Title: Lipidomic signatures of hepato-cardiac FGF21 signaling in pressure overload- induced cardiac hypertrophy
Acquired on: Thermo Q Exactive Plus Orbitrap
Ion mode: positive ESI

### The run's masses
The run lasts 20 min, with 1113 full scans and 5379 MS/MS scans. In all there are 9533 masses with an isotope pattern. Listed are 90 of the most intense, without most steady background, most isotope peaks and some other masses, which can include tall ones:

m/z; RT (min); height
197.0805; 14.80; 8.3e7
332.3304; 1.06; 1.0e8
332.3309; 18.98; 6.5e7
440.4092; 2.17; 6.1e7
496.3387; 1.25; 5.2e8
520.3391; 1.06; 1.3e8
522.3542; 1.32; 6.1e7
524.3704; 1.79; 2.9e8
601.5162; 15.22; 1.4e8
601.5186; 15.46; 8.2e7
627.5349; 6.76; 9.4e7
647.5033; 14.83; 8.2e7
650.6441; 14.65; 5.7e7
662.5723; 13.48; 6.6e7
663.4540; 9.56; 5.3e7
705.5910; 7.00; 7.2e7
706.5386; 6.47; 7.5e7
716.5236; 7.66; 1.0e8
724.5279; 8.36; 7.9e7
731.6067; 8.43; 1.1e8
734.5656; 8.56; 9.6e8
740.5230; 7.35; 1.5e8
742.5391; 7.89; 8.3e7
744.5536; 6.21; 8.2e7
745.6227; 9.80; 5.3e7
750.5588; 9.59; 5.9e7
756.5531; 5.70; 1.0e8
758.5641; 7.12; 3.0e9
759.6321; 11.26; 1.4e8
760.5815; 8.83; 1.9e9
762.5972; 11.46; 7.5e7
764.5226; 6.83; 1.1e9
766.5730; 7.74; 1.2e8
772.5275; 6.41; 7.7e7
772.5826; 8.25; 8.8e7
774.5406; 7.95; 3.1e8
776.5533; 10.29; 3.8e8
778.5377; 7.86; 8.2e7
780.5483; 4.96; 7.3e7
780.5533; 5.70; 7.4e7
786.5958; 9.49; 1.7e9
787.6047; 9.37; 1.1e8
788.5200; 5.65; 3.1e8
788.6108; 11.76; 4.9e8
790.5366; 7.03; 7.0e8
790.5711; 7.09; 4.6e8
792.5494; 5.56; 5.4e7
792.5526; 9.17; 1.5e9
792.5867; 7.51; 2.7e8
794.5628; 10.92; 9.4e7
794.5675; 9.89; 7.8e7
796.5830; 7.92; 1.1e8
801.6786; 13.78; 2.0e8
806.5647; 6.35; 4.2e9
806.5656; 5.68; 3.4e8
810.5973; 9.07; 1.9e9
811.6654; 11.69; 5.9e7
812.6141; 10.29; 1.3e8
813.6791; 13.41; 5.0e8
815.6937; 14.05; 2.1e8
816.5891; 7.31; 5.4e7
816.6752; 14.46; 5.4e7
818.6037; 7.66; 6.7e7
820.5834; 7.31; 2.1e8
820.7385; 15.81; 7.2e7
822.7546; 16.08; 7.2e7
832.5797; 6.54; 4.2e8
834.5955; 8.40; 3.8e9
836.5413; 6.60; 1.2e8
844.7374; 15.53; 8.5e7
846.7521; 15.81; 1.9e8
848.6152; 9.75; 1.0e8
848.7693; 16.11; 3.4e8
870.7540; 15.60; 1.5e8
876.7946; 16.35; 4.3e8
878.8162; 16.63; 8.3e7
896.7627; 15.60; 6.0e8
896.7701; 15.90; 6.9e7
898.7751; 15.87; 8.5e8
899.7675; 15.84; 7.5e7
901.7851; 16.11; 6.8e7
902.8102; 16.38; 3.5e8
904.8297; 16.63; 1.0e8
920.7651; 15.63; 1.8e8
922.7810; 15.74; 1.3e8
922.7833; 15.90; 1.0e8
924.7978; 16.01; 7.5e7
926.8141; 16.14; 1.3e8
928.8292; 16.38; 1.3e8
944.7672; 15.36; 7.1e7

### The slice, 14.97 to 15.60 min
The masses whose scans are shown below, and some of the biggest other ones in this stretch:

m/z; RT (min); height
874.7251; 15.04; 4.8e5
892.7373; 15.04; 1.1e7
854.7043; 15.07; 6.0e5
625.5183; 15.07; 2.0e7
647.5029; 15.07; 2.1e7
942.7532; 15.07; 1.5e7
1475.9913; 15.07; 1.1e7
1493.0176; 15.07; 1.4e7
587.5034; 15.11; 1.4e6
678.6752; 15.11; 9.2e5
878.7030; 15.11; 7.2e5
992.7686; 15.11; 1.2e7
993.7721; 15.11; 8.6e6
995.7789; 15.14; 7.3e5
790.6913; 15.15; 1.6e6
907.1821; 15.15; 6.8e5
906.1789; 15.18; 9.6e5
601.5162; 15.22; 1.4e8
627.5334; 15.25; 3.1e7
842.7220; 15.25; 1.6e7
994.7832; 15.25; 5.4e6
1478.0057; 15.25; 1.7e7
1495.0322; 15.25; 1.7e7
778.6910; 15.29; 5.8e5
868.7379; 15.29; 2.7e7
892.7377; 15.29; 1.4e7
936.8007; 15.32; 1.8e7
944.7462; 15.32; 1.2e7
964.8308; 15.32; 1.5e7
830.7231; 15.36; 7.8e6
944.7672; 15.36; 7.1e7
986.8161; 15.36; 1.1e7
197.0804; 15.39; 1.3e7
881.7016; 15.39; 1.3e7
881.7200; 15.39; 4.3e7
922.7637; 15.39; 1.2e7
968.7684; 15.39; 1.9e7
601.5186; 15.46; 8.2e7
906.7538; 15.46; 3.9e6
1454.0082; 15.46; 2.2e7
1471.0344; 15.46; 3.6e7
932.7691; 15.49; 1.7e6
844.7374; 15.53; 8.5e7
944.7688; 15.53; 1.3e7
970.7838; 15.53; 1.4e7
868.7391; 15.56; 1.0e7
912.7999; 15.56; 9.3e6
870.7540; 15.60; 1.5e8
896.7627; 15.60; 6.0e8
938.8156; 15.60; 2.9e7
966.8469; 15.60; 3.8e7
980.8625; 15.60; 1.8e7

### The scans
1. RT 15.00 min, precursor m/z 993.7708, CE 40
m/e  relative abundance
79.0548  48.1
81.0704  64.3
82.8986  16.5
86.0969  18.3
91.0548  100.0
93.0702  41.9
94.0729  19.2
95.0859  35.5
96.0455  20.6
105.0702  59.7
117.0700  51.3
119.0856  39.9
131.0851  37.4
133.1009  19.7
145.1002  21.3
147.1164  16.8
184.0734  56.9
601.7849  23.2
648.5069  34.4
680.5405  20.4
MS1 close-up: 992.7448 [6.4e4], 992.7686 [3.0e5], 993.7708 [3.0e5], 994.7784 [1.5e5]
Low-mass fragments fit 147.1164 C11H15+, 133.1009 C10H13+, 131.0851 C10H11+, 119.0856 C9H11+, 117.0700 C9H9+, 105.0702 C8H9+, 96.0455 C5H6NO+, 95.0859 C7H11+, 93.0702 C7H9+, 91.0548 C7H7+, 86.0969 C5H12N+, 81.0704 C6H9+, 79.0548 C6H7+. Often a marker: 91.0548 (benzyl or tropylium); isomers are possible.

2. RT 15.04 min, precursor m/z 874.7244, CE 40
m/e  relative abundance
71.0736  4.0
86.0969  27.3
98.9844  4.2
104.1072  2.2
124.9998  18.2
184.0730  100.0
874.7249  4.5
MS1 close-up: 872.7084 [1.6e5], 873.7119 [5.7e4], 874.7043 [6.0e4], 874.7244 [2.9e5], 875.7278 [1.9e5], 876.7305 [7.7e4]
Lipid: PC 42:0 (C50H100NO8P, [M+H]+).
Annotated peaks: 86.0969 C5H12N+ | 98.9844 H4O4P+ | 124.9998 C2H6O4P+ | 874.7249 precursor

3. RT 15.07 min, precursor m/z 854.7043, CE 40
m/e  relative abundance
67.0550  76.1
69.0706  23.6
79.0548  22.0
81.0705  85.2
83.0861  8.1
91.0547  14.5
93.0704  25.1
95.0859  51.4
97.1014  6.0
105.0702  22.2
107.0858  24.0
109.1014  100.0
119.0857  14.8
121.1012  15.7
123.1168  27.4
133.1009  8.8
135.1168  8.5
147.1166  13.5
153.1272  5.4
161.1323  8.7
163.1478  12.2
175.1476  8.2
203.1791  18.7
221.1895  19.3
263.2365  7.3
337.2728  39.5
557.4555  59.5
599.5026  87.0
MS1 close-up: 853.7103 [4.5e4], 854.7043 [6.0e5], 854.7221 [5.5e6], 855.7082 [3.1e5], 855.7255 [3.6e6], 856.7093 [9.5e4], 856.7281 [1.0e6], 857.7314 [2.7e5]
Low-mass fragments fit 163.1478 C12H19+, 161.1323 C12H17+, 147.1166 C11H15+, 135.1168 C10H15+, 133.1009 C10H13+, 123.1168 C9H15+, 121.1012 C9H13+, 119.0857 C9H11+, 109.1014 C8H13+, 107.0858 C8H11+, 105.0702 C8H9+, 97.1014 C7H13+, 95.0859 C7H11+, 93.0704 C7H9+, 91.0547 C7H7+, 83.0861 C6H11+, 81.0705 C6H9+, 79.0548 C6H7+, 69.0706 C5H9+, 67.0550 C5H7+. The spectrum may be mixed.

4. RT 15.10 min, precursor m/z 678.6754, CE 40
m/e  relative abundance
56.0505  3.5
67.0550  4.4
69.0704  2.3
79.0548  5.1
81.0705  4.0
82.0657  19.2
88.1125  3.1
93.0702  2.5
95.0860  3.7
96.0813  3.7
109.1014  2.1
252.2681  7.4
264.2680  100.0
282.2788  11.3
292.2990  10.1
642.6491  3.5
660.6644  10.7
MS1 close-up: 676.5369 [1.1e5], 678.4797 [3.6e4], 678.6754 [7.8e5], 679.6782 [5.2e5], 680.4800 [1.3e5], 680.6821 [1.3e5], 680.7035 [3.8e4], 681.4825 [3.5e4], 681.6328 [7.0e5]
[M+H]+ of Cer 18:1;O2/26:0, C44H87NO3 (rule-based lipid annotation).
Annotated peaks: 67.0550 C5H7+ | 79.0548 C6H7+ | 81.0705 C6H9+ | 82.0657 C5H8N+ | 252.2681 C17H34N+ | 264.2680 C18H34N+ | 282.2788 C18H36NO+ | 292.2990 C20H38N+ | 660.6644 C44H86NO2+ loss of H2O

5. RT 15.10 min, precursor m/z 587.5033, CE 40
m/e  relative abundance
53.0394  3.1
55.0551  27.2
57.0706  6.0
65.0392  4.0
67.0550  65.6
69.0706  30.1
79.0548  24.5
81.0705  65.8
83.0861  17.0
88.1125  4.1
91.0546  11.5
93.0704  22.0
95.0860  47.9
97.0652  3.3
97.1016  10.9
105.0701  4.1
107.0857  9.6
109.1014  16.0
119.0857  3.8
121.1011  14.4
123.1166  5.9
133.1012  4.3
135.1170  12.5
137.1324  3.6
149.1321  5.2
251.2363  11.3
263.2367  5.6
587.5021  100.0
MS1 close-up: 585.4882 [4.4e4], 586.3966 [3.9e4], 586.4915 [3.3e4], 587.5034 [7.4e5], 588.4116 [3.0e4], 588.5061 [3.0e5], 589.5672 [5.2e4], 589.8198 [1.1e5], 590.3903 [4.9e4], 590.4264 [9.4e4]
Best ion formula, uncertain: C38H67O4+.
Annotated peaks: 53.0394 C4H5+ | 55.0551 C4H7+ | 57.0706 C4H9+ | 65.0392 C5H5+ | 67.0550 C5H7+ | 69.0706 C5H9+ | 79.0548 C6H7+ | 81.0705 C6H9+ | 83.0861 C6H11+ | 91.0546 C7H7+ | 93.0704 C7H9+ | 95.0860 C7H11+ | 97.0652 C6H9O+ | 97.1016 C7H13+ | 105.0701 C8H9+ | 107.0857 C8H11+ | 109.1014 C8H13+ | 119.0857 C9H11+ | 121.1011 C9H13+ | 123.1166 C9H15+ | 133.1012 C10H13+ | 135.1170 C10H15+ | 137.1324 C10H17+ | 149.1321 C11H17+ | 251.2363 C17H31O+ | 263.2367 C18H31O+ | 587.5021 precursor

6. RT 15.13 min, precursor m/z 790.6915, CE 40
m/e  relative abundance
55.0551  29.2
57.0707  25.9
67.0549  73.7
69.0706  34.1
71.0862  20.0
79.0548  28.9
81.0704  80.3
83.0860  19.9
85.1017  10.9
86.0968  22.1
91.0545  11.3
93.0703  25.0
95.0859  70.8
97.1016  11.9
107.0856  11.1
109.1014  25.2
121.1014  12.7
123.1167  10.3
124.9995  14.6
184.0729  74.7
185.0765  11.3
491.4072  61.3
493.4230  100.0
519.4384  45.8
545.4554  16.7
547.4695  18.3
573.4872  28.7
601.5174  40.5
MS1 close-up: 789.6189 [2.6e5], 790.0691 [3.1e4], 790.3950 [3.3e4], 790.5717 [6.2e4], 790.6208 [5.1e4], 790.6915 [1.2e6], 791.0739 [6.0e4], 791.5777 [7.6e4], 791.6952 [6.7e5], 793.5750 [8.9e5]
Precursor ion composition C49H92NO6+; no structure assigned.
Annotated peaks: 55.0551 C4H7+ | 57.0707 C4H9+ | 67.0549 C5H7+ | 69.0706 C5H9+ | 71.0862 C5H11+ | 79.0548 C6H7+ | 81.0704 C6H9+ | 83.0860 C6H11+ | 85.1017 C6H13+ | 86.0968 C5H12N+ | 91.0545 C7H7+ | 93.0703 C7H9+ | 95.0859 C7H11+ | 97.1016 C7H13+ | 107.0856 C8H11+ | 109.1014 C8H13+ | 121.1014 C9H13+ | 123.1167 C9H15+ | 545.4554 C35H61O4+ | 573.4872 C37H65O4+ | 601.5174 C39H69O4+

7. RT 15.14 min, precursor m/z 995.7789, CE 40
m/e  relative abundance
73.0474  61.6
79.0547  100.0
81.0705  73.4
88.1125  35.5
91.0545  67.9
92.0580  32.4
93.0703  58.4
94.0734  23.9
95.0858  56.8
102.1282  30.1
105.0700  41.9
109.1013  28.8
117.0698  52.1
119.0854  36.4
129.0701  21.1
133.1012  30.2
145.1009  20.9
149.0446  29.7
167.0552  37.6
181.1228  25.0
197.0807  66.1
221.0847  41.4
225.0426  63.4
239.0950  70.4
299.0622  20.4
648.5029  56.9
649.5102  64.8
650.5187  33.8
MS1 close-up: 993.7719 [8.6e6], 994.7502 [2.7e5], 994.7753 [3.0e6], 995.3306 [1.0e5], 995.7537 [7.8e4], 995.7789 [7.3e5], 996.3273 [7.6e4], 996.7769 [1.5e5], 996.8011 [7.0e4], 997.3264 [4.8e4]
Composition C64H103N2O6+; not identified further. Another ion of the same compound would help confirm this.
Annotated peaks: 79.0547 C6H7+ | 81.0705 C6H9+ | 88.1125 C5H14N+ | 91.0545 C7H7+ | 93.0703 C7H9+ | 95.0858 C7H11+ | 102.1282 C6H16N+ | 105.0700 C8H9+ | 109.1013 C8H13+ | 117.0698 C9H9+ | 119.0854 C9H11+ | 129.0701 C10H9+ | 133.1012 C10H13+ | 145.1009 C11H13+ | 149.0446 C5H9O5+ | 167.0552 C5H11O6+ | 181.1228 C11H17O2+ | 197.0807 C10H13O4+ | 221.0847 C15H11NO+• | 225.0426 C13H7NO3+• | 239.0950 C15H13NO2+• | 648.5029 C42H66NO4+ | 649.5102 C45H65N2O+

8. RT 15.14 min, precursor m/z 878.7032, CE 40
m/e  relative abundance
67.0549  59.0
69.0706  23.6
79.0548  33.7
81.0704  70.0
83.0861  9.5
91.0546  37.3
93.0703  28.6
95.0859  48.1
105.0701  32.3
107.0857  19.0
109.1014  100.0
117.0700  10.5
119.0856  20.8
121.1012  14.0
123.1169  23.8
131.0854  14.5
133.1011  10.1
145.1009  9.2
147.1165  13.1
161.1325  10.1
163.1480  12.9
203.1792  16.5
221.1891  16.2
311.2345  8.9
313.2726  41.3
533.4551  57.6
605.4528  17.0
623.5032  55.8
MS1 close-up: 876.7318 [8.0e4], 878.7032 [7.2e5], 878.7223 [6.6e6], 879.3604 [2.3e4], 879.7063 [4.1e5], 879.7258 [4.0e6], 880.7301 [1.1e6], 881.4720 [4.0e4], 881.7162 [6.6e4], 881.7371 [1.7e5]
Low-mass fragments fit 163.1480 C12H19+, 161.1325 C12H17+, 147.1165 C11H15+, 145.1009 C11H13+, 133.1011 C10H13+, 131.0854 C10H11+, 123.1169 C9H15+, 121.1012 C9H13+, 119.0856 C9H11+, 117.0700 C9H9+, 109.1014 C8H13+, 107.0857 C8H11+, 105.0701 C8H9+, 95.0859 C7H11+, 93.0703 C7H9+, 91.0546 C7H7+, 83.0861 C6H11+, 81.0704 C6H9+, 79.0548 C6H7+, 69.0706 C5H9+, 67.0549 C5H7+. Often a marker: 91.0546 (benzyl or tropylium); isomers are possible. The spectrum may be mixed.

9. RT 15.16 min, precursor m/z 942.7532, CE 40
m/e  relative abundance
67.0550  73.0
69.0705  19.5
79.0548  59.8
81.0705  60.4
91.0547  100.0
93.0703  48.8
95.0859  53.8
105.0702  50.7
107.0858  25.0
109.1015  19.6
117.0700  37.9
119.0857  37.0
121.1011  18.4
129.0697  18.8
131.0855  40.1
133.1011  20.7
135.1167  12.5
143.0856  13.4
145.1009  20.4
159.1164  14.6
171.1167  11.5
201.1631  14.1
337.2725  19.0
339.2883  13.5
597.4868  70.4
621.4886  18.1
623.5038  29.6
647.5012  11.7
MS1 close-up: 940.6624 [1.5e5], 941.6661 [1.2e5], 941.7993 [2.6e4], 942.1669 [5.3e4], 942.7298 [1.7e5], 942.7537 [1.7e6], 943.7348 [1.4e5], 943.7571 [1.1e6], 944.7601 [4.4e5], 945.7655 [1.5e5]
Likely formula C61H96O6 ([M+NH4]+, ion C61H100NO6+).
Annotated peaks: 67.0550 C5H7+ | 69.0705 C5H9+ | 79.0548 C6H7+ | 81.0705 C6H9+ | 91.0547 C7H7+ | 93.0703 C7H9+ | 95.0859 C7H11+ | 105.0702 C8H9+ | 107.0858 C8H11+ | 109.1015 C8H13+ | 117.0700 C9H9+ | 119.0857 C9H11+ | 121.1011 C9H13+ | 129.0697 C10H9+ | 131.0855 C10H11+ | 133.1011 C10H13+ | 135.1167 C10H15+ | 143.0856 C11H11+ | 145.1009 C11H13+ | 159.1164 C12H15+ | 171.1167 C13H15+ | 597.4868 C39H65O4+ | 621.4886 C41H65O4+ | 623.5038 C41H67O4+

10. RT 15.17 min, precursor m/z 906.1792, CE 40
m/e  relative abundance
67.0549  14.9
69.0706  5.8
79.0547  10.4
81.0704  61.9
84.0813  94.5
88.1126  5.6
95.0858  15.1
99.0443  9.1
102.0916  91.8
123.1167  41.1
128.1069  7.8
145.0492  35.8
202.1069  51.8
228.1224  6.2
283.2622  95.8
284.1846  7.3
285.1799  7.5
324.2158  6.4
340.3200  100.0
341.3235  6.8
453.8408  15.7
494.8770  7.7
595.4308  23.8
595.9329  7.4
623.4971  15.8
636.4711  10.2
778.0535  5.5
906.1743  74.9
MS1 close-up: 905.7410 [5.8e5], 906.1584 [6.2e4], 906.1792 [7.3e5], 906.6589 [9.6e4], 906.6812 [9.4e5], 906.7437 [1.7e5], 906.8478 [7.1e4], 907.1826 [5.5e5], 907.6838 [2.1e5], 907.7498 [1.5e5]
Low-mass fragments fit 123.1167 C9H15+, 95.0858 C7H11+, 88.1126 C5H14N+, 84.0813 C5H10N+, 81.0704 C6H9+, 79.0547 C6H7+, 69.0706 C5H9+, 67.0549 C5H7+. Often a marker: 84.0813 (lysine or pipecolate immonium); isomers are possible. The spectrum may be mixed.

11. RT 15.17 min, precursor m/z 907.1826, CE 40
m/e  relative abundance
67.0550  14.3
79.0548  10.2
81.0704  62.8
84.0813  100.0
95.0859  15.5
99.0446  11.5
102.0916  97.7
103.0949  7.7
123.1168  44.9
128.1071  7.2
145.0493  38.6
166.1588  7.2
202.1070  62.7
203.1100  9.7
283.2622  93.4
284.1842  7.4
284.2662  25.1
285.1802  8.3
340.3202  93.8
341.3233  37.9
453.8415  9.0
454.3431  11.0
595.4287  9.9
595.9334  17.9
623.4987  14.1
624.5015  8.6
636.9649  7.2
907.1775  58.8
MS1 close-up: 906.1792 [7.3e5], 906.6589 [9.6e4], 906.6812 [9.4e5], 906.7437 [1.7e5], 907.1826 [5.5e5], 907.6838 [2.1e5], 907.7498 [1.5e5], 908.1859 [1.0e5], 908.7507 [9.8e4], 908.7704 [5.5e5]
Low-mass fragments fit 166.1588 C11H20N+, 123.1168 C9H15+, 99.0446 C5H7O2+, 95.0859 C7H11+, 84.0813 C5H10N+, 81.0704 C6H9+, 79.0548 C6H7+, 67.0550 C5H7+. Often a marker: 84.0813 (lysine or pipecolate immonium); isomers are possible.

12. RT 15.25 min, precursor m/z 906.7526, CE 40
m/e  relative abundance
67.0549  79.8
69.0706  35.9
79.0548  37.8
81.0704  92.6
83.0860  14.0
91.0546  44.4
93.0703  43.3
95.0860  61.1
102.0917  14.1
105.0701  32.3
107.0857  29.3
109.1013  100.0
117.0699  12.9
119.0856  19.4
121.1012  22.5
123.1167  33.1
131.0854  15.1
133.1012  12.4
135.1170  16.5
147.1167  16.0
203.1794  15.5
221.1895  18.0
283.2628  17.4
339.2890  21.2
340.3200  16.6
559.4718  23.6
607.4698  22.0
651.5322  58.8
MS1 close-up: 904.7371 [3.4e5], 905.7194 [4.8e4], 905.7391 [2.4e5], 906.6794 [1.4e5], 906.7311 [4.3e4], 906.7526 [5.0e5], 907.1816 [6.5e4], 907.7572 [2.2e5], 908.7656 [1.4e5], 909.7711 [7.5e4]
Likely formula C58H96O6 ([M+NH4]+, ion C58H100NO6+).
Annotated peaks: 67.0549 C5H7+ | 69.0706 C5H9+ | 79.0548 C6H7+ | 81.0704 C6H9+ | 83.0860 C6H11+ | 91.0546 C7H7+ | 93.0703 C7H9+ | 95.0860 C7H11+ | 105.0701 C8H9+ | 107.0857 C8H11+ | 109.1013 C8H13+ | 117.0699 C9H9+ | 119.0856 C9H11+ | 121.1012 C9H13+ | 123.1167 C9H15+ | 131.0854 C10H11+ | 133.1012 C10H13+ | 135.1170 C10H15+ | 147.1167 C11H15+ | 203.1794 C15H23+ | 221.1895 C15H25O+ | 283.2628 C18H35O2+ | 339.2890 C21H39O3+ | 340.3200 C21H42NO2+ | 559.4718 C36H63O4+

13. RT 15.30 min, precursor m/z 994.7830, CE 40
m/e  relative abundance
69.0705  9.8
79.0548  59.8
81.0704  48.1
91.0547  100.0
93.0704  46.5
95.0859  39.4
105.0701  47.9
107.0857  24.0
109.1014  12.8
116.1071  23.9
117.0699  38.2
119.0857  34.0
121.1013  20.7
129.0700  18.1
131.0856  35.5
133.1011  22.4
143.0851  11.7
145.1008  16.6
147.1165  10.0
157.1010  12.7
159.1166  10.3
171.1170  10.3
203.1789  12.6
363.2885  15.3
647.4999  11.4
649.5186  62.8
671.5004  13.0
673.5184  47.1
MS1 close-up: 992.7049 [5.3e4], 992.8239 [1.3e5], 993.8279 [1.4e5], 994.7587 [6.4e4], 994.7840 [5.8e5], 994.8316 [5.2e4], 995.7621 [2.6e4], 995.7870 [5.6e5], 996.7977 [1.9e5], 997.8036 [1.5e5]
Composition C65H104NO6+; not identified further. Class: Glycerolipids.
Annotated peaks: 69.0705 C5H9+ | 79.0548 C6H7+ | 81.0704 C6H9+ | 91.0547 C7H7+ | 93.0704 C7H9+ | 95.0859 C7H11+ | 105.0701 C8H9+ | 107.0857 C8H11+ | 109.1014 C8H13+ | 117.0699 C9H9+ | 119.0857 C9H11+ | 121.1013 C9H13+ | 129.0700 C10H9+ | 131.0856 C10H11+ | 133.1011 C10H13+ | 143.0851 C11H11+ | 145.1008 C11H13+ | 147.1165 C11H15+ | 157.1010 C12H13+ | 159.1166 C12H15+ | 171.1170 C13H15+ | 203.1789 C15H23+ | 363.2885 C23H39O3+ | 649.5186 C43H69O4+ | 673.5184 C45H69O4+

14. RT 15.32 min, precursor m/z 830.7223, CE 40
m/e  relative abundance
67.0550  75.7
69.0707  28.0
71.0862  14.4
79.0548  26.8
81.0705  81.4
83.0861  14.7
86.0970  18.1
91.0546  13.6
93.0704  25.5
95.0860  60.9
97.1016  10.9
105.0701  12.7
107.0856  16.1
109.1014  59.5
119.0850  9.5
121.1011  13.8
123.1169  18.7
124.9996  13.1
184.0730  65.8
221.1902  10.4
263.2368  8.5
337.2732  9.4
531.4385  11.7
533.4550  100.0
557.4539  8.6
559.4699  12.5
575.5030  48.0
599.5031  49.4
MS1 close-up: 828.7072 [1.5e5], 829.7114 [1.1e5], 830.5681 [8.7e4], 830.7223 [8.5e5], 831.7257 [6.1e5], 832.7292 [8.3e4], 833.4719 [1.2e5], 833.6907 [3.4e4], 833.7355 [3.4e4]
The ion is best explained as C52H96NO6+.
Annotated peaks: 67.0550 C5H7+ | 69.0707 C5H9+ | 71.0862 C5H11+ | 79.0548 C6H7+ | 81.0705 C6H9+ | 83.0861 C6H11+ | 86.0970 C5H12N+ | 91.0546 C7H7+ | 93.0704 C7H9+ | 95.0860 C7H11+ | 97.1016 C7H13+ | 105.0701 C8H9+ | 107.0856 C8H11+ | 109.1014 C8H13+ | 119.0850 C9H11+ | 121.1011 C9H13+ | 123.1169 C9H15+ | 221.1902 C15H25O+ | 263.2368 C18H31O+ | 337.2732 C21H37O3+ | 533.4550 C34H61O4+ | 575.5030 C37H67O4+ | 599.5031 C39H67O4+

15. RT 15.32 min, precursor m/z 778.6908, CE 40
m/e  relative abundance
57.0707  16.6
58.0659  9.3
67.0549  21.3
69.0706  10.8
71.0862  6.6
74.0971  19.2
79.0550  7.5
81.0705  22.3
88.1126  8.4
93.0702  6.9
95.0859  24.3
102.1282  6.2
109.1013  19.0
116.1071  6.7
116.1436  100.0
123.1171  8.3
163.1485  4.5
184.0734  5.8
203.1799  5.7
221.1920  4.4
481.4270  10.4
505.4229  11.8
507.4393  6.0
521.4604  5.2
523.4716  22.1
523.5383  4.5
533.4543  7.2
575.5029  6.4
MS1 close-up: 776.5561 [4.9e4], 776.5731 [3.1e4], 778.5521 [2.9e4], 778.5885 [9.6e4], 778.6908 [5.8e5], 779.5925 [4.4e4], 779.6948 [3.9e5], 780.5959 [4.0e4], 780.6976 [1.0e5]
Best ion formula, uncertain: C48H92NO6+. Class: Glycerolipids.
Annotated peaks: 57.0707 C4H9+ | 67.0549 C5H7+ | 69.0706 C5H9+ | 71.0862 C5H11+ | 79.0550 C6H7+ | 81.0705 C6H9+ | 93.0702 C7H9+ | 95.0859 C7H11+ | 109.1013 C8H13+ | 123.1171 C9H15+ | 163.1485 C12H19+ | 203.1799 C15H23+ | 221.1920 C15H25O+ | 481.4270 C30H57O4+ | 507.4393 C32H59O4+ | 521.4604 C33H61O4+ | 523.4716 C33H63O4+ | 575.5029 C37H67O4+

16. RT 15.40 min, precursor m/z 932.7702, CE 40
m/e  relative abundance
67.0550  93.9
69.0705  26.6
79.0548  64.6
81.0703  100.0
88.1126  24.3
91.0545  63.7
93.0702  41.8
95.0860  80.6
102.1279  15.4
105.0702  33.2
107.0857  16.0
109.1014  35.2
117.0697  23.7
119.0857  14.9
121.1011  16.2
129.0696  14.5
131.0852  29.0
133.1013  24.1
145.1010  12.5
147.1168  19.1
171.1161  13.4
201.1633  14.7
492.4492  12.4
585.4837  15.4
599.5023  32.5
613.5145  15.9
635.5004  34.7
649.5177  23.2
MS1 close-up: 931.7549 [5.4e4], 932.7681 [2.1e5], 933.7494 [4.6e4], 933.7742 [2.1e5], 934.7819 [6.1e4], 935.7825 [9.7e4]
Composition C60H102NO6+; not identified further. Class: Glycerolipids.
Annotated peaks: 67.0550 C5H7+ | 69.0705 C5H9+ | 79.0548 C6H7+ | 81.0703 C6H9+ | 91.0545 C7H7+ | 93.0702 C7H9+ | 95.0860 C7H11+ | 105.0702 C8H9+ | 107.0857 C8H11+ | 109.1014 C8H13+ | 117.0697 C9H9+ | 119.0857 C9H11+ | 121.1011 C9H13+ | 129.0696 C10H9+ | 131.0852 C10H11+ | 133.1013 C10H13+ | 145.1010 C11H13+ | 147.1168 C11H15+ | 201.1633 C15H21+ | 599.5023 C39H67O4+ | 649.5177 C43H69O4+

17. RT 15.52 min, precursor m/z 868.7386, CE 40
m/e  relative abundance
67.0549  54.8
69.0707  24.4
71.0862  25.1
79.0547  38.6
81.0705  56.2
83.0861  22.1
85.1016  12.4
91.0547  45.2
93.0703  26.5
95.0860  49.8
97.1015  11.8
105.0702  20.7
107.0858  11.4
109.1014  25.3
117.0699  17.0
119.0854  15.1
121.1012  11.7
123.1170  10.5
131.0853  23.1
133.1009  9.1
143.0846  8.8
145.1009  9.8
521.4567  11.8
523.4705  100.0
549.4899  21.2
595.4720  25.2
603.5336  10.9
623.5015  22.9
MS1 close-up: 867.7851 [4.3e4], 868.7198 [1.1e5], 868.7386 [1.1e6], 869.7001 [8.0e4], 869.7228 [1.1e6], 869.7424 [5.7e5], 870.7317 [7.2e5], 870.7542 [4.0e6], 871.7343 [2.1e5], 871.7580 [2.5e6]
Lipid: TG 52:6 (C55H94O6, [M+NH4]+).
Annotated peaks: 67.0549 C5H7+ | 69.0707 C5H9+ | 71.0862 C5H11+ | 79.0547 C6H7+ | 81.0705 C6H9+ | 83.0861 C6H11+ | 85.1016 C6H13+ | 91.0547 C7H7+ | 93.0703 C7H9+ | 95.0860 C7H11+ | 97.1015 C7H13+ | 105.0702 C8H9+ | 107.0858 C8H11+ | 109.1014 C8H13+ | 117.0699 C9H9+ | 119.0854 C9H11+ | 121.1012 C9H13+ | 123.1170 C9H15+ | 131.0853 C10H11+ | 133.1009 C10H13+ | 145.1009 C11H13+ | 521.4567 C33H61O4+ | 523.4705 C33H63O4+ | 549.4899 C35H65O4+ | 595.4720 C39H63O4+ | 603.5336 C39H71O4+ | 623.5015 C41H67O4+

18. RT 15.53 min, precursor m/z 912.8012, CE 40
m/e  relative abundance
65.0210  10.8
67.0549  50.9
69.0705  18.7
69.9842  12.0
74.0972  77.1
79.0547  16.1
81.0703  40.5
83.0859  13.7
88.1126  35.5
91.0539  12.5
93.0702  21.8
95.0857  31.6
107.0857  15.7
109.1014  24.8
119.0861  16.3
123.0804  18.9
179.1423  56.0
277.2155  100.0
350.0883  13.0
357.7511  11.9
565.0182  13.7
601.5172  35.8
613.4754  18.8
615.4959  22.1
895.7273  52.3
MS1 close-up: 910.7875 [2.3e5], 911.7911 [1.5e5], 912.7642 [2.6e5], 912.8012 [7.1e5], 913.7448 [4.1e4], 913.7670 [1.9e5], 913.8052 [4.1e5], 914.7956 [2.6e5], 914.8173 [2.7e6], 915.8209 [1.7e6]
Composition C58H106NO6+; not identified further. Class: Glycerolipids.
Annotated peaks: 67.0549 C5H7+ | 69.0705 C5H9+ | 79.0547 C6H7+ | 81.0703 C6H9+ | 83.0859 C6H11+ | 91.0539 C7H7+ | 93.0702 C7H9+ | 95.0857 C7H11+ | 107.0857 C8H11+ | 109.1014 C8H13+ | 119.0861 C9H11+ | 123.0804 C8H11O+ | 277.2155 C18H29O2+ | 601.5172 C39H69O4+ | 613.4754 C38H63NO5+•

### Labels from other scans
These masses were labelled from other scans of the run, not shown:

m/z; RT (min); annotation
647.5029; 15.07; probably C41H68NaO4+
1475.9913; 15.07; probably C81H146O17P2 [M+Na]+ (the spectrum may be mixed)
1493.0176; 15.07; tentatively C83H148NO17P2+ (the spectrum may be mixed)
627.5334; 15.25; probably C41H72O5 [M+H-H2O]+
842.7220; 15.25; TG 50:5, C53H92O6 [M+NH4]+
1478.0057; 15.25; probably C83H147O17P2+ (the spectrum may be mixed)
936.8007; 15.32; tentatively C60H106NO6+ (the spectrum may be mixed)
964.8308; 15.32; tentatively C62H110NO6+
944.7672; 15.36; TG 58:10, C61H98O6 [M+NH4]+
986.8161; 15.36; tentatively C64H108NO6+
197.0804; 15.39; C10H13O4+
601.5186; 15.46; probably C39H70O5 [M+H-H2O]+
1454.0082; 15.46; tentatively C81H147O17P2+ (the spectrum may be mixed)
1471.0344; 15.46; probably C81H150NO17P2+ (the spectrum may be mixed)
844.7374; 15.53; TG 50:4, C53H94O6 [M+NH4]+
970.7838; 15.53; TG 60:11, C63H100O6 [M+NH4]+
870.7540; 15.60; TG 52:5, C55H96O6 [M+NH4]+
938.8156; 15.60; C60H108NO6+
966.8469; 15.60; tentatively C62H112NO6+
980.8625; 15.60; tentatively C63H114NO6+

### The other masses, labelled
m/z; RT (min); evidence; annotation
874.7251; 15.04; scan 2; PC 42:0, C50H100NO8P [M+H]+
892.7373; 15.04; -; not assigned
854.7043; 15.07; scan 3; not assigned
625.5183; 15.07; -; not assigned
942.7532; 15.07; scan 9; probably C61H96O6 [M+NH4]+
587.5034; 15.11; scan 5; tentatively C38H67O4+
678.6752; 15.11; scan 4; Cer 18:1;O2/26:0, C44H87NO3 [M+H]+
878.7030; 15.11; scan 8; not assigned
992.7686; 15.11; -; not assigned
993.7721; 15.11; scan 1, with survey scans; probably an isotope peak of 992.7686
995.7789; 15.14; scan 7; probably C64H103N2O6+
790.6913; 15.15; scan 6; C49H92NO6+
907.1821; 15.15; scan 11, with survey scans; probably an isotope peak of 906.1789
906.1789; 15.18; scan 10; not assigned
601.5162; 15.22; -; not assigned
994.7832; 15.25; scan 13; C65H104NO6+
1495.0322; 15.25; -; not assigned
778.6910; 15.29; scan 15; tentatively C48H92NO6+
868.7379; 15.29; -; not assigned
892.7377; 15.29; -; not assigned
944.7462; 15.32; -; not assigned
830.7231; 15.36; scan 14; C52H96NO6+
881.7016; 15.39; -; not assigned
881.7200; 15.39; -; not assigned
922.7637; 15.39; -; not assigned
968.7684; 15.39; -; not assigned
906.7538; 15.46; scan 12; probably C58H96O6 [M+NH4]+
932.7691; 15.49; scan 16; C60H102NO6+
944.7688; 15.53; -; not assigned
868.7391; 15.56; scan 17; TG 52:6, C55H94O6 [M+NH4]+
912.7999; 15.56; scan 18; C58H106NO6+
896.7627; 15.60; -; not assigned